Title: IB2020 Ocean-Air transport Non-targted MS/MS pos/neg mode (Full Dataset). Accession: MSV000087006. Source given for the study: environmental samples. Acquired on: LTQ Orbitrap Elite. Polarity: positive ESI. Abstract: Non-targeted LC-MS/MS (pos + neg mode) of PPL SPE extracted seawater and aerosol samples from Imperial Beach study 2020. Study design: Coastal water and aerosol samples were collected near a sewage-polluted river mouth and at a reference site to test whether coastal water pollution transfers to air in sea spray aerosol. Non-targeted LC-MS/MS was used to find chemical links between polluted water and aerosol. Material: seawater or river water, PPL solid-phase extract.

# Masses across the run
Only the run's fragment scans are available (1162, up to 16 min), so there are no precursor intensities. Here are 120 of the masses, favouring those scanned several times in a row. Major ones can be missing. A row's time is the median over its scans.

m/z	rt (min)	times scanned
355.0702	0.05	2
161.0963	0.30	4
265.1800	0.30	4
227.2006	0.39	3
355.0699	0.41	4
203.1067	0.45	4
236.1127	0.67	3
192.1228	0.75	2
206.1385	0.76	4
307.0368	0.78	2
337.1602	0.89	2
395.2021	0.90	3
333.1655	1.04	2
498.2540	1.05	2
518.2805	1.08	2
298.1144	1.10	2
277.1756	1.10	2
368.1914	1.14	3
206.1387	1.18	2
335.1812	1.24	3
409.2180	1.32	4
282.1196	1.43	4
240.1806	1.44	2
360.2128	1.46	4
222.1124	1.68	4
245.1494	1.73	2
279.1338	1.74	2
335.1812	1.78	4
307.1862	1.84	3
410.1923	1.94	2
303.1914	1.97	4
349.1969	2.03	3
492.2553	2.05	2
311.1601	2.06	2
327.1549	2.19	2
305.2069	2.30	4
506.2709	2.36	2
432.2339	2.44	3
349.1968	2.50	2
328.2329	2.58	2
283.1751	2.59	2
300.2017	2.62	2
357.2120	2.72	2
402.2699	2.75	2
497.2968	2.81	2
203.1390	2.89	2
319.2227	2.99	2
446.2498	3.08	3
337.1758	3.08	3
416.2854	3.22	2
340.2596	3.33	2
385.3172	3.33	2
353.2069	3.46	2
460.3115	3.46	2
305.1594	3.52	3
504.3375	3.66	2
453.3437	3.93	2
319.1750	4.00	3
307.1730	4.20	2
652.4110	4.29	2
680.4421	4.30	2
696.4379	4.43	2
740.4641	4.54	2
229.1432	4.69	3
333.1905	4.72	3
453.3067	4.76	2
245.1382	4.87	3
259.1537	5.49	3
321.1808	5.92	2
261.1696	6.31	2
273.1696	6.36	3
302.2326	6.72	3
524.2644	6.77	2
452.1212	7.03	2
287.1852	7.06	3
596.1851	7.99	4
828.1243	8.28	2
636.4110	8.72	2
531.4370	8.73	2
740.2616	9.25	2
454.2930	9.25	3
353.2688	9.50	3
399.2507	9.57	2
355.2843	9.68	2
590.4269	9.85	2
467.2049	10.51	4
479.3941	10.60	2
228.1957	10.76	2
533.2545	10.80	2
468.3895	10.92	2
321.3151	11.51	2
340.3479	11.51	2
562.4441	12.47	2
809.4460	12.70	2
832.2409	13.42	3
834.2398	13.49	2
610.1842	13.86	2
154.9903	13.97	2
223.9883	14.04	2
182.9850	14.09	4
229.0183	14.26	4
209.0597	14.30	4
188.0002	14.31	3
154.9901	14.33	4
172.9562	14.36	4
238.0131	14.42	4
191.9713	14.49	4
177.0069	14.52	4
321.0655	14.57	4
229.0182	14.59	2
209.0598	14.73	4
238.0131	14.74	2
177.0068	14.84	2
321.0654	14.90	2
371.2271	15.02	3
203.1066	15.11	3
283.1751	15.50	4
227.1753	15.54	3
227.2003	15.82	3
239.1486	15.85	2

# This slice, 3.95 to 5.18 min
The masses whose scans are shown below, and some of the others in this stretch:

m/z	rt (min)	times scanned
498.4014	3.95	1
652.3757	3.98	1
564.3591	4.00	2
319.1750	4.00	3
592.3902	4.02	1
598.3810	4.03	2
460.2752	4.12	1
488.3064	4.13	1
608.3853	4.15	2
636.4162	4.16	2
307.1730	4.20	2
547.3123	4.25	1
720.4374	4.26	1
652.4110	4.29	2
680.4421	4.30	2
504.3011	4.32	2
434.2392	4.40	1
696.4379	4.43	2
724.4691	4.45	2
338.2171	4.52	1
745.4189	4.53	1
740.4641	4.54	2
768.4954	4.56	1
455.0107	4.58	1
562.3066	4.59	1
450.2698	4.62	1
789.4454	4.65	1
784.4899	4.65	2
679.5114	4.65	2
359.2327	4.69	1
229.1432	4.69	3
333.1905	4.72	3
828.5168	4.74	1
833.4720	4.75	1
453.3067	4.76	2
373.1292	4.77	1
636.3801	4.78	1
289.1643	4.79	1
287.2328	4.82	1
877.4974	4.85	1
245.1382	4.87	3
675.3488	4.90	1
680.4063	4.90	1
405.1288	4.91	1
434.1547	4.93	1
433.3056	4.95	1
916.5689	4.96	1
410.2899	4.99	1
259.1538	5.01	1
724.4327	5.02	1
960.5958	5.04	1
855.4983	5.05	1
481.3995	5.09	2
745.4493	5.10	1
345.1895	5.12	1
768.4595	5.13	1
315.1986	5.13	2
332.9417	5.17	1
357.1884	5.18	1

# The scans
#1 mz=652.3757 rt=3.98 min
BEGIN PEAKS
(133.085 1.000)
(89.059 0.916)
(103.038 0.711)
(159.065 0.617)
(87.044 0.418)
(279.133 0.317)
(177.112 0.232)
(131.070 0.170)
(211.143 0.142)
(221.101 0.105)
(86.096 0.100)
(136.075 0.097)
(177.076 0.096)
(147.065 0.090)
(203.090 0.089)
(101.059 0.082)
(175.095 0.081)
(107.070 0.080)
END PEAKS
Ion C27H58NO16+, likely [M+NH4]+ of C27H54O16; structure open.
Annotated peaks:
- 221.101 C9H17O6+
- 203.090 C9H15O5+
- 177.112 C8H17O4+
- 177.076 C7H13O5+
- 175.095 C8H15O4+
- 159.065 C7H11O4+
- 147.065 C6H11O4+
- 133.085 C6H13O3+
- 131.070 C6H11O3+
- 107.070 C4H11O3+
- 103.038 C4H7O3+
- 101.059 C5H9O2+
- 89.059 C4H9O2+
- 87.044 C4H7O2+

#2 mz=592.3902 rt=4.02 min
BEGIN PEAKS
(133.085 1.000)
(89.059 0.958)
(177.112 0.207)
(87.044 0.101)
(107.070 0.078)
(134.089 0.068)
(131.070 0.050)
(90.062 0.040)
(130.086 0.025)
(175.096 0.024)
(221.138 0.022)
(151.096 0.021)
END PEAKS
Ion C26H58NO13+, likely [M+NH4]+ of C26H54O13; structure open. Class: Organooxygen compounds.
Annotated peaks:
- 177.112 C8H17O4+
- 133.085 C6H13O3+
- 131.070 C6H11O3+
- 107.070 C4H11O3+
- 89.059 C4H9O2+
- 87.044 C4H7O2+
Possible structures for C26H54O13 [M+NH4]+ (probability):
- CCOCCOCCOCCOCCOCCOCCOCCOCCOCCOCCOCCOCCO: 0.43
- OCCOCCOCCOCCOCCOCCCCOCCOCCOCCOCCOCCOCCO: 0.05
- something else: 0.52

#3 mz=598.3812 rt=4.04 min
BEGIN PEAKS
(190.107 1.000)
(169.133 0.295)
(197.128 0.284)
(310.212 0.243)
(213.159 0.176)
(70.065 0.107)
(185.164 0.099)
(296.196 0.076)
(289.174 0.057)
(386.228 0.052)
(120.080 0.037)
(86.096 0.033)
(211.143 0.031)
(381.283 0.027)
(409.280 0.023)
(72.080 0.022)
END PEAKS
Ion C29H52N5O8+, likely [M+H]+ of C29H51N5O8; structure open. Class: Polypeptides.
Annotated peaks:
- 386.228 C18H32N3O6+
- 310.212 C16H28N3O3+
- 296.196 C15H26N3O3+
- 289.174 C13H25N2O5+
- 213.159 C11H21N2O2+
- 197.128 C10H17N2O2+
- 190.107 C8H16NO4+
- 185.164 C10H21N2O+
- 169.133 C9H17N2O+
- 70.065 C4H8N+

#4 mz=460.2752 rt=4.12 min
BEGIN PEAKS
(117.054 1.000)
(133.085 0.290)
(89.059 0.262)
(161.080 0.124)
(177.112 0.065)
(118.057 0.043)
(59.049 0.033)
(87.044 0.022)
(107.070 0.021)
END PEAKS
Likely COC(=O)COCCOCCOCCOCCOCCOCCOCCOCCO (C19H38O11, [M+NH4]+). Class: Carboxylic acids and derivatives.
Annotated peaks:
- 177.112 C8H17O4+
- 161.080 C7H13O4+
- 133.085 C6H13O3+
- 117.054 C5H9O3+
- 89.059 C4H9O2+
Possible structures for C19H38O11 [M+NH4]+ (probability):
- COC(=O)COCCOCCOCCOCCOCCOCCOCCOCCO: 0.74
- O=C(O)CCOCCOCCOCCOCCOCCOCCOCCOCCO: 0.05
- something else: 0.21

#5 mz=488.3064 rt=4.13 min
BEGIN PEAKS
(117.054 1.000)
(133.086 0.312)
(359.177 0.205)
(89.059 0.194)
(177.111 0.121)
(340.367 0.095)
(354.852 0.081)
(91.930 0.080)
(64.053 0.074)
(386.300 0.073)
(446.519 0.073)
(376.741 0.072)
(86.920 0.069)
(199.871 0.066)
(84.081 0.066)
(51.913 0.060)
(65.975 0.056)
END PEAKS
Best ion formula, uncertain: C21H46NO11+.
Annotated peaks:
- 177.111 C8H17O4+
- 133.086 C6H13O3+
- 117.054 C5H9O3+
- 89.059 C4H9O2+
- 84.081 C5H10N+
Possible structures for C21H42O11 [M+NH4]+ (probability):
- CCOCCOCCOCCOCCOCCOCCOCCOCCOCCC(=O)O: 0.12
- CCOCCOCCOCCOCCOCCOCCOCCOCCOCC(=O)OC: 0.04
- something else: 0.84

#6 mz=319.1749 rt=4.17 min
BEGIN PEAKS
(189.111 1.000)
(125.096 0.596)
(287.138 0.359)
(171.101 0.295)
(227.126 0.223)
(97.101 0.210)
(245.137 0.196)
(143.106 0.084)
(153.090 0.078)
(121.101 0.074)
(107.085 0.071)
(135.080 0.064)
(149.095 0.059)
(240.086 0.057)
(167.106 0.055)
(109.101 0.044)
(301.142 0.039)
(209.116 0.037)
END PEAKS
Best ion formula, uncertain: C15H27O7+.
Annotated peaks:
- 245.137 C12H21O5+
- 227.126 C12H19O4+
- 189.111 C9H17O4+
- 171.101 C9H15O3+
- 167.106 C10H15O2+
- 153.090 C9H13O2+
- 149.095 C10H13O+
- 143.106 C8H15O2+
- 135.080 C9H11O+
- 125.096 C8H13O+
- 121.101 C9H13+
- 109.101 C8H13+
- 107.085 C8H11+
- 97.101 C7H13+

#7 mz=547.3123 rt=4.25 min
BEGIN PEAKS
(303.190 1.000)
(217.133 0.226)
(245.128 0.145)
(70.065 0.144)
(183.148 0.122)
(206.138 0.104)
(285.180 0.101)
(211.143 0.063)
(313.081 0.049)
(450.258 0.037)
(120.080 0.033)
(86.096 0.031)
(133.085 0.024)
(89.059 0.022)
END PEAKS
Ion C28H43N4O7+, likely [M+H]+ of C28H42N4O7; structure open. Class: Polypeptides.
Annotated peaks:
- 303.190 C14H27N2O5+
- 285.180 C14H25N2O4+
- 245.128 C14H17N2O2+
- 217.133 C13H17N2O+
- 211.143 C11H19N2O2+
- 206.138 C9H20NO4+
- 183.148 C10H19N2O+
- 70.065 C4H8N+

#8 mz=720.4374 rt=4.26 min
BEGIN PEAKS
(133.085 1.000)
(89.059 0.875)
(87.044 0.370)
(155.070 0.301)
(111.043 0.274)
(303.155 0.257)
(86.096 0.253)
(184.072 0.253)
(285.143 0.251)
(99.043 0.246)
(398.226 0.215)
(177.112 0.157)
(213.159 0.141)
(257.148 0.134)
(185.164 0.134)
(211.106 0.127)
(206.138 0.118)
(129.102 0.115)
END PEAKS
Best ion formula, uncertain: C32H66NO16+. This spectrum alone may not be enough to confirm it.
Annotated peaks:
- 206.138 C9H20NO4+
- 177.112 C8H17O4+
- 155.070 C8H11O3+
- 133.085 C6H13O3+
- 111.043 C6H7O2+
- 99.043 C5H7O2+
- 89.059 C4H9O2+
- 87.044 C4H7O2+

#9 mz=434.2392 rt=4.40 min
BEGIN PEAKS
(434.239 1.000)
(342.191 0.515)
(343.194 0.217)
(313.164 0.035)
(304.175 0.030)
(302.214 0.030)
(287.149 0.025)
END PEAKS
Formula candidates: C20H36NO9+, score 0.37. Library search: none.

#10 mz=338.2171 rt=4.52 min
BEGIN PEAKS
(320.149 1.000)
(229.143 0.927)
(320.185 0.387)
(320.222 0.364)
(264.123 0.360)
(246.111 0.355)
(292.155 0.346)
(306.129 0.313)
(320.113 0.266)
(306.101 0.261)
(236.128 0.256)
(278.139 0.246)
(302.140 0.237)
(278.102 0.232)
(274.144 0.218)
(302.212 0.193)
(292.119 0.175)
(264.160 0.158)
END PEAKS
Formula: undetermined. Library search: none.

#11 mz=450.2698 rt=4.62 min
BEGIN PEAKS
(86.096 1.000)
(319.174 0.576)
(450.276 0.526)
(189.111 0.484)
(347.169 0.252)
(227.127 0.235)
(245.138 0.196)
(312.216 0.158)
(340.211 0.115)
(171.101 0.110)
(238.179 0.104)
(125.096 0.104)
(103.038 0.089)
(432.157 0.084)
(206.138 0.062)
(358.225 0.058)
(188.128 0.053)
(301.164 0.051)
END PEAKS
Formula candidates: C21H40NO9+, score 0.79. If C21H40NO9+: assigned ions: 347.169 C16H27O8+, 340.211 C18H30NO5+, 319.174 C15H27O7+, 312.216 C17H30NO4+, 301.164 C15H25O6+, 245.138 C12H21O5+, 238.179 C14H24NO2+, 227.127 C12H19O4+, 206.138 C9H20NO4+, 189.111 C9H17O4+, 188.128 C9H18NO3+, 171.101 C9H15O3+, 125.096 C8H13O+, 103.038 C4H7O3+. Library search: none.

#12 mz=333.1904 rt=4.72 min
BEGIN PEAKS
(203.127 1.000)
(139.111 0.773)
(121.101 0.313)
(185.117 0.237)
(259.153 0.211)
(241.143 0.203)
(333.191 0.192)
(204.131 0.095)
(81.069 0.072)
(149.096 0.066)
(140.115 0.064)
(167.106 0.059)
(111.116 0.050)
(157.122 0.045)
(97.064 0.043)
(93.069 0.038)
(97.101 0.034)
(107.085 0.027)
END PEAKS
Ion C16H29O7+, likely [M+H]+ of C16H28O7; structure open.
Annotated peaks:
- 333.191 C16H29O7+ (precursor)
- 259.153 C13H23O5+
- 241.143 C13H21O4+
- 203.127 C10H19O4+
- 185.117 C10H17O3+
- 167.106 C10H15O2+
- 157.122 C9H17O2+
- 149.096 C10H13O+
- 139.111 C9H15O+
- 121.101 C9H13+
- 111.116 C8H15+
- 97.064 C6H9O+
- 81.069 C6H9+

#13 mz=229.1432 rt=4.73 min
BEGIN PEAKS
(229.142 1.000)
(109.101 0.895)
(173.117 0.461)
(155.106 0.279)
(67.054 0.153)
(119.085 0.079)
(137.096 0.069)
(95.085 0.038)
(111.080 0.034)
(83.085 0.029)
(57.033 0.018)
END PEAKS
Ion C12H21O4+, likely [M+H]+ of C12H20O4; structure open.
Annotated peaks:
- 229.142 C12H21O4+ (precursor)
- 173.117 C9H17O3+
- 155.106 C9H15O2+
- 137.096 C9H13O+
- 119.085 C9H11+
- 109.101 C8H13+
- 95.085 C7H11+
- 67.054 C5H7+

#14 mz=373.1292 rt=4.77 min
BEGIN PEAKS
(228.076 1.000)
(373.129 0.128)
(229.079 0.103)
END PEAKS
Likely Alantrypinone, CC12NC(=O)C(CC13C(=O)Nc1ccccc13)n1c2nc2ccccc2c1=O or a close isomer (C21H16N4O3, [M+H]+).
Annotated peaks:
- 373.129 C21H17N4O3+ (precursor)
- 228.076 C12H10N3O2+
Possible structures for C21H16N4O3 [M+H]+ (probability):
- Alantrypinone, CC12NC(=O)C(CC13C(=O)Nc1ccccc13)n1c2nc2ccccc2c1=O: 0.20
- something else: 0.80

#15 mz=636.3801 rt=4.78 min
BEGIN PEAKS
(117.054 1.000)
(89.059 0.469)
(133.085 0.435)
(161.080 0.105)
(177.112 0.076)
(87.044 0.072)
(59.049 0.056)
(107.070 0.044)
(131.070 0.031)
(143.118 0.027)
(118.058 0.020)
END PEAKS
Likely COC(=O)COCCOCCOCCOCCOCCOCCOCCOCCOCCOCCOCCOCCO (C27H54O15, [M+NH4]+). Class: Carboxylic acids and derivatives.
Annotated peaks:
- 177.112 C8H17O4+
- 161.080 C7H13O4+
- 133.085 C6H13O3+
- 117.054 C5H9O3+
- 107.070 C4H11O3+
- 89.059 C4H9O2+
- 87.044 C4H7O2+
- 59.049 C3H7O+
Possible structures for C27H54O15 [M+NH4]+ (probability):
- COC(=O)COCCOCCOCCOCCOCCOCCOCCOCCOCCOCCOCCOCCO: 0.74
- O=C(O)CCOCCOCCOCCOCCOCCOCCOCCOCCOCCOCCOCCOCCO: 0.06
- something else: 0.20

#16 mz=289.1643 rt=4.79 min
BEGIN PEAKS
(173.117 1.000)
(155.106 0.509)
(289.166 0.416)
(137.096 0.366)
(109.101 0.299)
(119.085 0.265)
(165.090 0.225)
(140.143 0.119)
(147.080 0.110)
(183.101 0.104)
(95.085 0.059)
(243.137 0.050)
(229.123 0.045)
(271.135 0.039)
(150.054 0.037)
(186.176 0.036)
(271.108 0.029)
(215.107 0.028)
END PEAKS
Ion C14H25O6+, likely [M+H]+ of C14H24O6; structure open.
Annotated peaks:
- 289.166 C14H25O6+ (precursor)
- 183.101 C10H15O3+
- 173.117 C9H17O3+
- 155.106 C9H15O2+
- 147.080 C10H11O+
- 137.096 C9H13O+
- 119.085 C9H11+
- 109.101 C8H13+
- 95.085 C7H11+

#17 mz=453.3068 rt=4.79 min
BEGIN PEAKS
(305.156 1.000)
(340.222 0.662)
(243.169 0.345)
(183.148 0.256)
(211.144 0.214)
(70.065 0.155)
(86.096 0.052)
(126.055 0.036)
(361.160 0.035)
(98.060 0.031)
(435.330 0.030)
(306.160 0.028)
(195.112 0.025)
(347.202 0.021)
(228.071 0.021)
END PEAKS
Ion C23H41N4O5+, likely [M+H]+ of C23H40N4O5; structure open.
Annotated peaks:
- 340.222 C17H30N3O4+
- 243.169 C12H23N2O3+
- 211.144 C11H19N2O2+
- 183.148 C10H19N2O+
- 86.096 C5H12N+
- 70.065 C4H8N+
Possible structures for C23H40N4O5 [M+H]+ (probability):
- CCC(C)C(N)C(=O)N1CCCC1C(=O)N1CCCC1C(=O)NC(CC(C)C)C(=O)OC (in silico): 0.09
- COC(=O)C(CC(C)C)NC(=O)C1CCCN1C(=O)C1CCCN1C(=O)C(N)CC(C)C (in silico): 0.05
- something else: 0.86

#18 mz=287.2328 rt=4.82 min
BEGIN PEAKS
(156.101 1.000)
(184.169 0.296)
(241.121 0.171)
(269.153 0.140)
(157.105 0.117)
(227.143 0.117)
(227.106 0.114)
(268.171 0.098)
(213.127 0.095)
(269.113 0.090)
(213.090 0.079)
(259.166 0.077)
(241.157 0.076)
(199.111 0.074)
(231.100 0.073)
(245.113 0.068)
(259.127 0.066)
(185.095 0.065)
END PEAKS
Best ion formula, uncertain: C15H31N2O3+. This scan alone may not settle the call.
Annotated peaks:
- 184.169 C11H22NO+
- 156.101 C8H14NO2+

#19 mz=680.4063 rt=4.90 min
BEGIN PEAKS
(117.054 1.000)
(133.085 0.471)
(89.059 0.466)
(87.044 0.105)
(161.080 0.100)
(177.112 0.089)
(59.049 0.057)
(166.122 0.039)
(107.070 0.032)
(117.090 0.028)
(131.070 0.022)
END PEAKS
[M+NH4]+ of C29H58O16; best candidate, uncertain: COC(=O)COCCOCCOCCOCCOCCOCCOCCOCCOCCOCCOCCOCCOCCO. Class: Carboxylic acids and derivatives.
Annotated peaks:
- 177.112 C8H17O4+
- 161.080 C7H13O4+
- 133.085 C6H13O3+
- 117.054 C5H9O3+
- 89.059 C4H9O2+
- 87.044 C4H7O2+
- 59.049 C3H7O+
Possible structures for C29H58O16 [M+NH4]+ (probability):
- COC(=O)COCCOCCOCCOCCOCCOCCOCCOCCOCCOCCOCCOCCOCCO: 0.68
- O=C(O)CCOCCOCCOCCOCCOCCOCCOCCOCCOCCOCCOCCOCCOCCO: 0.03
- something else: 0.29

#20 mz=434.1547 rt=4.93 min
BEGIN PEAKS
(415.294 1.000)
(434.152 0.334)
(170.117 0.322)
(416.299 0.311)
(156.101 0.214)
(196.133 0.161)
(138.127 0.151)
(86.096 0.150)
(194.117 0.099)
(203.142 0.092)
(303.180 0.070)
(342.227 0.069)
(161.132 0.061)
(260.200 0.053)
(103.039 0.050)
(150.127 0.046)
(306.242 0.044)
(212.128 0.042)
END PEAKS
Fragments with one fitting formula: 170.117 C9H16NO2+, 161.132 C12H17+, 156.101 C8H14NO2+, 138.127 C9H16N+, 86.096 C5H12N+. Formula: undetermined. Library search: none.

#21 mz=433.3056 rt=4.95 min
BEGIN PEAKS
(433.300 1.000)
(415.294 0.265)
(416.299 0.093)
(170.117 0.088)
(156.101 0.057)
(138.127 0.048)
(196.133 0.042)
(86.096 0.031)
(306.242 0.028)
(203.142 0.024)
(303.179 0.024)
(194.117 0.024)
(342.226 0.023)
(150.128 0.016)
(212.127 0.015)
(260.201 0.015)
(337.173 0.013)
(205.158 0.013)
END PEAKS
Mass differences fit H2O to 415.294. Fragments with one fitting formula: 170.117 C9H16NO2+, 156.101 C8H14NO2+, 150.128 C10H16N+, 138.127 C9H16N+, 86.096 C5H12N+. Formula: undetermined. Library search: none.

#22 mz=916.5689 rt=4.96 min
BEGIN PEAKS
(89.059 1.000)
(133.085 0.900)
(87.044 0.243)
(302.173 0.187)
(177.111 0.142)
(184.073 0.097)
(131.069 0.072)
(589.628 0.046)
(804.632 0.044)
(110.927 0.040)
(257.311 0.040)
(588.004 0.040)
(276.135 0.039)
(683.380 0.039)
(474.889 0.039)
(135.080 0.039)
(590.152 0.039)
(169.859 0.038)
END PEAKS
Likely OCCOCCOCCOCCOCCOCCOCCOCCOCCOCCOCCOCCOCCOCCOCCOCCOCCOCCOCCOCCO (C40H82O21, [M+NH4]+). Class: Organooxygen compounds.
Annotated peaks:
- 302.173 C18H24NO3+
- 177.111 C8H17O4+
- 133.085 C6H13O3+
- 131.069 C6H11O3+
- 89.059 C4H9O2+
- 87.044 C4H7O2+
Possible structures for C40H82O21 [M+NH4]+ (probability):
- OCCOCCOCCOCCOCCOCCOCCOCCOCCOCCOCCOCCOCCOCCOCCOCCOCCOCCOCCOCCO: 0.74
- something else: 0.26

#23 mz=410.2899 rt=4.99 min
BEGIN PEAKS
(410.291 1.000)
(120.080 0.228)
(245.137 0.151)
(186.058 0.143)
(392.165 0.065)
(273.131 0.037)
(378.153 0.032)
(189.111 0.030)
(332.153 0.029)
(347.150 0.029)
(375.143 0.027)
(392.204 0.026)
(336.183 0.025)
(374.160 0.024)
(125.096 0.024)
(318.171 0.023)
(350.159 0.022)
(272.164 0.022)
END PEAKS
Best ion formula, uncertain: C23H40NO5+.

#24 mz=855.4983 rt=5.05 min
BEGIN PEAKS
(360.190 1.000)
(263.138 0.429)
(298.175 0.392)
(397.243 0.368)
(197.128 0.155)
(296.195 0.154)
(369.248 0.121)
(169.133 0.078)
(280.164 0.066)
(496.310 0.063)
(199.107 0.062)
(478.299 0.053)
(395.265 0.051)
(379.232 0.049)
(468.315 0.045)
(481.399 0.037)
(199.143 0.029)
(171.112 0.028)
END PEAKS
Tentatively CC(C)C(NC(=O)C(NC(=O)C1CCCN1C(=O)C(N)C(C)O)C(C)C)C(=O)NC(C(=O)N1CCCC1C(=O)N1CCCC1C(=O)NC(Cc1ccccc1)C(=O)O)C(C)C or a related isomer (C43H66N8O10, [M+H]+). Class: Polypeptides.
Annotated peaks:
- 395.265 C21H31N8+
- 360.190 C19H26N3O4+
- 298.175 C14H24N3O4+
- 296.195 C15H26N3O3+
- 280.164 C14H22N3O3+
- 263.138 C14H19N2O3+
- 199.107 C9H15N2O3+
- 197.128 C10H17N2O2+
- 169.133 C9H17N2O+

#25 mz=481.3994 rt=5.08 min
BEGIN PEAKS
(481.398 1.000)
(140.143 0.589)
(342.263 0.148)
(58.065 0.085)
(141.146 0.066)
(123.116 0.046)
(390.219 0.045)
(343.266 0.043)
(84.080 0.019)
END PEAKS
Composition C28H53N2O4+; not identified further. Class: Fatty Acyls.
Annotated peaks:
- 481.398 C28H53N2O4+ (precursor)
- 342.263 C19H36NO4+
- 140.143 C9H18N+
- 123.116 C9H15+
- 58.065 C3H8N+

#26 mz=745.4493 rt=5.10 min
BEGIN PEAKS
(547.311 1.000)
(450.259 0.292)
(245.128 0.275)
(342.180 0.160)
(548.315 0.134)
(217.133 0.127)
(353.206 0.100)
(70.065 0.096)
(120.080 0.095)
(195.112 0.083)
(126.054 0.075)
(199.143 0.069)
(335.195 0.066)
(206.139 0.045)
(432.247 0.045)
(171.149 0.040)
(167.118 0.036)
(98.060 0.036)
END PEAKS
Fragments with one fitting formula: 126.054 C6H8NO2+, 120.080 C8H10N+, 70.065 C4H8N+. Formula: undetermined. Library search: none.

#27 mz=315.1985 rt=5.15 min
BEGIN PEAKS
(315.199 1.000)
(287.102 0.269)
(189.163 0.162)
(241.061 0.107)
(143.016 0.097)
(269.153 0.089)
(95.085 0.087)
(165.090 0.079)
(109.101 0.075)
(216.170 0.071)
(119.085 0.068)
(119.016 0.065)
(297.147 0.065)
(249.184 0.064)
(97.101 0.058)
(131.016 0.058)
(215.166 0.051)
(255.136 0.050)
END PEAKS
Fragments with one fitting formula: 109.101 C8H13+, 97.101 C7H13+, 95.085 C7H11+. Formula: undetermined. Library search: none.

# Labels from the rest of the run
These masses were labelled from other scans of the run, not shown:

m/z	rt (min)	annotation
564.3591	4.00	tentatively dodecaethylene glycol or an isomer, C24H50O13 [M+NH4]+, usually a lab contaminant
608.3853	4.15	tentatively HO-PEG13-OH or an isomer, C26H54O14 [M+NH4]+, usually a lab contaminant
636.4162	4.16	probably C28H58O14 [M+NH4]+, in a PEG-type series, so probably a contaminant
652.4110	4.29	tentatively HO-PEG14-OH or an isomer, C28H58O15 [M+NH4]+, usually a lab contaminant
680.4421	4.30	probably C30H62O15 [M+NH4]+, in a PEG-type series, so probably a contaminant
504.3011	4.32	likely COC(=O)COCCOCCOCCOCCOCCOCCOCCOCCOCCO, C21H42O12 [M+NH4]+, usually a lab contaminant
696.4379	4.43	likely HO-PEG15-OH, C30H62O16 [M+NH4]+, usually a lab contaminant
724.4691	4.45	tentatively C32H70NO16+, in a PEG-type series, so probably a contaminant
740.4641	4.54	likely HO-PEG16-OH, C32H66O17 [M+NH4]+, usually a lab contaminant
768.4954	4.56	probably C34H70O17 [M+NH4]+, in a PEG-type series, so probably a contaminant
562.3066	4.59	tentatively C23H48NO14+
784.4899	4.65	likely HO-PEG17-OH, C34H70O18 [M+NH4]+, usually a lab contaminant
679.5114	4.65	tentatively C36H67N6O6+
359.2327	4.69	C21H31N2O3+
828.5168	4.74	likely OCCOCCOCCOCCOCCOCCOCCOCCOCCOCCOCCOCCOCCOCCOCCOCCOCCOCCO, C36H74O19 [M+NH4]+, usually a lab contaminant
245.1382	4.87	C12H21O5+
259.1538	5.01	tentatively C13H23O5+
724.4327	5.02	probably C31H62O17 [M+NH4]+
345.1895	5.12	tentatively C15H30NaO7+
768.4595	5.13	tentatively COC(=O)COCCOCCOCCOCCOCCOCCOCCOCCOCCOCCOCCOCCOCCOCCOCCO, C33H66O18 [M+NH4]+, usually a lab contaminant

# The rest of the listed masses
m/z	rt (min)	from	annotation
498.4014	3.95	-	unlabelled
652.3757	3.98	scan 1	probably C27H54O16 [M+NH4]+
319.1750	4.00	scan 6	tentatively C15H27O7+
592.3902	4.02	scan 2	probably C26H54O13 [M+NH4]+, in a PEG-type series, so probably a contaminant
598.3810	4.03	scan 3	probably C29H51N5O8 [M+H]+
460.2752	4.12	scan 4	likely COC(=O)COCCOCCOCCOCCOCCOCCOCCOCCO, C19H38O11 [M+NH4]+, usually a lab contaminant
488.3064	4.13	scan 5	tentatively C21H46NO11+
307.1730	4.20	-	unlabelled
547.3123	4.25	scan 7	probably C28H42N4O7 [M+H]+
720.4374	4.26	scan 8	tentatively C32H66NO16+
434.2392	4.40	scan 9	unlabelled
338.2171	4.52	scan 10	unlabelled
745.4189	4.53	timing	probably [M+Na]+ of the molecule that gives 740.4641 (likely HO-PEG16-OH), usually a lab contaminant
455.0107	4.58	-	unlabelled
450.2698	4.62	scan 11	unlabelled
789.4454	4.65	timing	probably [M+Na]+ of the molecule that gives 784.4899 (likely HO-PEG17-OH), usually a lab contaminant
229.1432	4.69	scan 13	probably C12H20O4 [M+H]+
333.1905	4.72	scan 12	probably C16H28O7 [M+H]+
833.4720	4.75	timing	probably [M+Na]+ of the molecule that gives 828.5168 (C36H74O19), usually a lab contaminant
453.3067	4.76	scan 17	probably C23H40N4O5 [M+H]+
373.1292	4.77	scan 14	likely Alantrypinone or an isomer, C21H16N4O3 [M+H]+
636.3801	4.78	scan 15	likely COC(=O)COCCOCCOCCOCCOCCOCCOCCOCCOCCOCCOCCOCCO, C27H54O15 [M+NH4]+, usually a lab contaminant
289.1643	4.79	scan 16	probably C14H24O6 [M+H]+
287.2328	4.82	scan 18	tentatively C15H31N2O3+
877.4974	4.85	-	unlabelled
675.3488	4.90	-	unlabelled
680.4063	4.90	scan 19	tentatively COC(=O)COCCOCCOCCOCCOCCOCCOCCOCCOCCOCCOCCOCCOCCO, C29H58O16 [M+NH4]+, usually a lab contaminant
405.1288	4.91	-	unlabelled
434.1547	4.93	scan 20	unlabelled
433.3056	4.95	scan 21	unlabelled
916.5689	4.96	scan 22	likely OCCOCCOCCOCCOCCOCCOCCOCCOCCOCCOCCOCCOCCOCCOCCOCCOCCOCCOCCOCCO, C40H82O21 [M+NH4]+, usually a lab contaminant
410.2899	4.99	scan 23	tentatively C23H40NO5+
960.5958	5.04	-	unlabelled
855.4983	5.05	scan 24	tentatively CC(C)C(NC(=O)C(NC(=O)C1CCCN1C(=O)C(N)C(C)O)C(C)C)C(=O)NC(C(=O)N1CCCC1C(=O)N1CCCC1C(=O)NC(Cc1ccccc1)C(=O)O)C(C)C or an isomer, C43H66N8O10 [M+H]+
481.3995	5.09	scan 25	C28H53N2O4+
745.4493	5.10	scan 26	unlabelled
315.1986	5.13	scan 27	unlabelled
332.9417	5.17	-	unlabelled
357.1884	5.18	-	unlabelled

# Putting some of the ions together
- At 4.54 min, 2 masses probably come from one molecule, likely HO-PEG16-OH (C32H66O17), usually a lab contaminant: 740.4641 [M+NH4]+ and 745.4189 [M+Na]+.
- At 4.65 min, 2 masses probably come from one molecule, likely HO-PEG17-OH (C34H70O18), usually a lab contaminant: 784.4899 [M+NH4]+ and 789.4454 [M+Na]+.
- At 4.74 min, 2 masses probably come from one molecule, likely OCCOCCOCCOCCOCCOCCOCCOCCOCCOCCOCCOCCOCCOCCOCCOCCOCCOCCO (C36H74O19), usually a lab contaminant: 828.5168 [M+NH4]+ and 833.4720 [M+Na]+.